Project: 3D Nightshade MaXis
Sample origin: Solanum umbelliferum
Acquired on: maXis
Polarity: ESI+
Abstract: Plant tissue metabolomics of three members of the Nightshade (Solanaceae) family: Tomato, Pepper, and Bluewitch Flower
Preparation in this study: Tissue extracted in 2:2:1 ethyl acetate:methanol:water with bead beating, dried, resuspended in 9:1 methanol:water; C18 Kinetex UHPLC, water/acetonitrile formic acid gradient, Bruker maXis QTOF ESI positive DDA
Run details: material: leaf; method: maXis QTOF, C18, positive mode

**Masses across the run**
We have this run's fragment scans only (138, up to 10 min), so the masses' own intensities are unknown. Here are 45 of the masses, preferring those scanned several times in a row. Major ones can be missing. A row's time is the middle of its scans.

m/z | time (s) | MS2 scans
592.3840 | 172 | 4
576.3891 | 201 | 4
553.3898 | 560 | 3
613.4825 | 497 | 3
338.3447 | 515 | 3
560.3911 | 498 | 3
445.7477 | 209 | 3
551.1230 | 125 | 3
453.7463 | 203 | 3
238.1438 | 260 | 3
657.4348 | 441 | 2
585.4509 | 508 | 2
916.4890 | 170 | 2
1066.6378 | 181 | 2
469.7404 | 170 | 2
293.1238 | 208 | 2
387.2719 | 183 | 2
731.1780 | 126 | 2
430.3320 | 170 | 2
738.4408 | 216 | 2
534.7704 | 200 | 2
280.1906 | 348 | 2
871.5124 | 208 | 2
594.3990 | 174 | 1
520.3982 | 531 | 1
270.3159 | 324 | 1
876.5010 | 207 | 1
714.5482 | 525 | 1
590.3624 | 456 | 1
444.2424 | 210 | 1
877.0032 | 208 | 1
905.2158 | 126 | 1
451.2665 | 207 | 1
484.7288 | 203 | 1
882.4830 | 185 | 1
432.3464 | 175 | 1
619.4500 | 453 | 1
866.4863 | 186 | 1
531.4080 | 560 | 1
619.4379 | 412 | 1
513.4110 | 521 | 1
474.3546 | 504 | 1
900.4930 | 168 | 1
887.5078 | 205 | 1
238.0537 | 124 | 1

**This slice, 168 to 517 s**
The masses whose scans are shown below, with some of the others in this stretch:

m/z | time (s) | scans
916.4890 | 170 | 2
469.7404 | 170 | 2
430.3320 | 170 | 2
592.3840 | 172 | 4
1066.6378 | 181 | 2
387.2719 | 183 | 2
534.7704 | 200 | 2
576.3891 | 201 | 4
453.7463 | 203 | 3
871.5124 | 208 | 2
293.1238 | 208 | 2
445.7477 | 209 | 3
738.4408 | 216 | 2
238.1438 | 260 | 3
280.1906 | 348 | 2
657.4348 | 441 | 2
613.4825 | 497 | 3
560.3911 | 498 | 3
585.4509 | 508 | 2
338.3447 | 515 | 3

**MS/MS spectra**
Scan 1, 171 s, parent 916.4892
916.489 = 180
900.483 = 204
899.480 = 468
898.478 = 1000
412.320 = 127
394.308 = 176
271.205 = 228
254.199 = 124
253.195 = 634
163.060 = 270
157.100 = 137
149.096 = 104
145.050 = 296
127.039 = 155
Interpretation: C45H74NO18+; most likely C45H73NO18 as [M+H]+. No structure assigned. (p = 0.97).
Assigned peaks: 127.039 C6H7O3+; 145.050 C6H9O4+; 149.096 C10H13O+; 157.100 C12H13+; 163.060 C6H11O5+; 253.195 C19H25+; 271.205 C19H27O+; 394.308 C27H40NO+; 412.320 C27H42NO2+; 898.478 C45H72NO17+ (H2O lost); 916.489 C45H74NO18+ precursor
Ranked candidates for C45H73NO18 [M+H]+: CC1CNC2(OC3CC4C5CC=C6CC(OC7OC(CO)C(OC8OC(CO)C(O)C(O)C8OC8OC(CO)C(O)C(O)C8O)C(O)C7O)CCC6(C)C5CCC4(C)C3C2C)C(O)C1 (in silico), p=0.11; CC1CNC2(OC3CC4C5CC=C6CC(OC7OC(CO)C(O)C(OC8OC(CO)C(O)C(O)C8O)C7OC7OC(CO)C(O)C(O)C7O)CCC6(C)C5CCC4(C)C3C2C)C(O)C1 (in silico), p=0.08; other, p=0.81

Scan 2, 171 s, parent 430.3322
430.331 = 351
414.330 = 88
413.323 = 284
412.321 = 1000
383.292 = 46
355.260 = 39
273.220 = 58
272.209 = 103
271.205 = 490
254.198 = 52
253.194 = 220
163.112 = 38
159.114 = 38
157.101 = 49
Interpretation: The ion is C27H44NO3+. (p = 1.00).
Assigned peaks: 157.101 C12H13+; 253.194 C19H25+; 271.205 C19H27O+; 273.220 C19H29O+; 383.292 C26H39O2+ (CH5NO lost); 412.321 C27H42NO2+ (H2O lost); 430.331 C27H44NO3+ precursor

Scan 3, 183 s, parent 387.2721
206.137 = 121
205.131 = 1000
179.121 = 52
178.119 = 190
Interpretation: The ion is C20H36N4NaO2+. (p = 0.98).
Assigned peaks: 205.131 C10H18N2NaO+

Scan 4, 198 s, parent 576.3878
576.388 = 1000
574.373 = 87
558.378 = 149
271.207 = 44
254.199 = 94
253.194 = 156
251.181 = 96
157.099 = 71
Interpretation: C33H54NO7+; most likely C33H53NO7 as [M+H]+. No structure assigned. (p = 0.91). Class: Steroids and steroid derivatives.
Assigned peaks: 251.181 C19H23+; 253.194 C19H25+; 271.207 C19H27O+; 558.378 C33H52NO6+ (H2O lost); 576.388 C33H54NO7+ precursor
Ranked candidates for C33H53NO7 [M+H]+: 3beta-{O-glucopyranosyloxy}-22alphaN-spirosol-5-ene, CC1CCC2(NC1)OC1CC3C4CC=C5CC(OC6OC(CO)C(O)C(O)C6O)CCC5(C)C4CCC3(C)C1C2C, p=0.46; CC1CC(O)C2C(C)C3C(CC4C5CC=C6CC(OC7OC(CO)C(O)C(O)C7O)CCC6(C)C5CCC43C)N2C1, p=0.09; CC1CCC(C(C)C2C(O)CC3C4CC=C5CC(OC6OC(CO)C(O)C(O)C6O)CCC5(C)C4CCC32C)=NC1, p=0.04; other, p=0.41

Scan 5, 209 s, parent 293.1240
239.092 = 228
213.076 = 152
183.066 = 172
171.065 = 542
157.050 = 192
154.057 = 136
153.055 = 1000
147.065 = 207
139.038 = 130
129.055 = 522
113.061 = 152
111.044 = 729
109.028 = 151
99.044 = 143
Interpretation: The ion is C12H21O8+. (p = 0.97).
Assigned peaks: 99.044 C5H7O2+; 109.028 C6H5O2+; 111.044 C6H7O2+; 129.055 C6H9O3+; 139.038 C7H7O3+; 147.065 C6H11O4+; 153.055 C8H9O3+; 157.050 C7H9O4+; 171.065 C8H11O4+; 183.066 C9H11O4+; 213.076 C10H13O5+; 239.092 C12H15O5+ (3 H2O lost)

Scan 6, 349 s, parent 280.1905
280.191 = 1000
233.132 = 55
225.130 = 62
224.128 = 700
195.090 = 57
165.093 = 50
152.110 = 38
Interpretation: C16H26NO3+; most likely C16H25NO3 as [M+H]+. No structure assigned. (p = 0.97).
Assigned peaks: 224.128 C12H18NO3+ (C4H8 lost); 280.191 C16H26NO3+ precursor

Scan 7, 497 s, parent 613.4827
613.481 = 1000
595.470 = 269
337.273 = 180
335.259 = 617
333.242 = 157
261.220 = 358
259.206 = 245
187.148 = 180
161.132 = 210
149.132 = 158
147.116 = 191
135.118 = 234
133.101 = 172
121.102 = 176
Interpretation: C39H65O5+; most likely C39H64O5 as [M+H]+. No structure assigned. (p = 0.94).
Assigned peaks: 121.102 C9H13+; 133.101 C10H13+; 135.118 C10H15+; 147.116 C11H15+; 149.132 C11H17+; 161.132 C12H17+; 187.148 C14H19+; 259.206 C18H27O+; 261.220 C18H29O+; 333.242 C21H33O3+; 335.259 C21H35O3+; 337.273 C21H37O3+; 595.470 C39H63O4+ (H2O lost); 613.481 C39H65O5+ precursor

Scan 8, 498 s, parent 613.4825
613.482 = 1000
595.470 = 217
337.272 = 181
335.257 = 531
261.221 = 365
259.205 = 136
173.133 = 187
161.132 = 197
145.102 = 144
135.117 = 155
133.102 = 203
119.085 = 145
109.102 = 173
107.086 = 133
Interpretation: C39H65O5+; most likely C39H64O5 as [M+H]+. No structure assigned. (p = 0.92).
Assigned peaks: 107.086 C8H11+; 109.102 C8H13+; 119.085 C9H11+; 133.102 C10H13+; 135.117 C10H15+; 145.102 C11H13+; 161.132 C12H17+; 173.133 C13H17+; 259.205 C18H27O+; 261.221 C18H29O+; 335.257 C21H35O3+; 337.272 C21H37O3+; 595.470 C39H63O4+ (H2O lost); 613.482 C39H65O5+ precursor

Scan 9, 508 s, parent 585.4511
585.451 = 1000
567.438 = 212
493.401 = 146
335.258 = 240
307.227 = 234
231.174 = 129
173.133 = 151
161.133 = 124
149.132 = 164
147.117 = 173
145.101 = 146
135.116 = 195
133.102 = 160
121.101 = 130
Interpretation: Ion formula probably C37H61O5+.
Assigned peaks: 121.101 C9H13+; 133.102 C10H13+; 135.116 C10H15+; 145.101 C11H13+; 147.117 C11H15+; 149.132 C11H17+; 161.133 C12H17+; 173.133 C13H17+; 231.174 C16H23O+; 307.227 C19H31O3+; 335.258 C21H35O3+; 493.401 C34H53O2+ (C3H8O3 lost); 567.438 C37H59O4+ (H2O lost); 585.451 C37H61O5+ precursor

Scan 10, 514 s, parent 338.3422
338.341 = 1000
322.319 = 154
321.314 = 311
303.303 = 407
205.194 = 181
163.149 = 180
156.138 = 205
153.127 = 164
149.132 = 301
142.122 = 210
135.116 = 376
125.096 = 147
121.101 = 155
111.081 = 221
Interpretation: Lipid FA 22:1 amide (C22H43NO, [M+H]+); chains and positions are not fixed. (p = 0.97).
Assigned peaks: 111.081 C7H11O+; 121.101 C9H13+; 125.096 C8H13O+; 135.116 C10H15+; 142.122 C8H16NO+; 149.132 C11H17+; 153.127 C10H17O+; 156.138 C9H18NO+; 163.149 C12H19+; 303.303 C22H39+ (H2O + NH3 lost); 321.314 C22H41O+ (NH3 lost); 338.341 C22H44NO+ precursor

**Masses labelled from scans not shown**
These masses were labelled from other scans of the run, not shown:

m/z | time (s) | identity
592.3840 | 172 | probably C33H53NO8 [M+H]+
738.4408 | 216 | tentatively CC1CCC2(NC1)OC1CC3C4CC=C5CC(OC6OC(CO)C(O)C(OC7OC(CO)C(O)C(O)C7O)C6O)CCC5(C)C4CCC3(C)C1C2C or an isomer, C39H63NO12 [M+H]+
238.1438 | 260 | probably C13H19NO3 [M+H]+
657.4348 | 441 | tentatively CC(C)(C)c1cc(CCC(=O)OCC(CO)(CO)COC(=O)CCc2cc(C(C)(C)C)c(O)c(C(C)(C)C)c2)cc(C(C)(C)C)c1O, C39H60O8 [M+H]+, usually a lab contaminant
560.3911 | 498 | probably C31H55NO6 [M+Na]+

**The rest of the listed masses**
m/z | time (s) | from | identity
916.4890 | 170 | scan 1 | probably C45H73NO18 [M+H]+
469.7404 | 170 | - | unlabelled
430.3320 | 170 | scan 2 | C27H44NO3+
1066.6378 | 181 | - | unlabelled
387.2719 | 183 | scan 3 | C20H36N4NaO2+
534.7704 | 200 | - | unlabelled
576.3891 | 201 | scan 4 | probably C33H53NO7 [M+H]+
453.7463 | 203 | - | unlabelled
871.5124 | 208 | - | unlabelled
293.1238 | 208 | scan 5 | C12H21O8+
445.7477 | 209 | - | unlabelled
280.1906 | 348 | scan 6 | probably C16H25NO3 [M+H]+
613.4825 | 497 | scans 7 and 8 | probably C39H64O5 [M+H]+
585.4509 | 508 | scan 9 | tentatively C37H61O5+
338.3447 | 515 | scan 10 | FA 22:1 amide, C22H43NO [M+H]+, usually a lab contaminant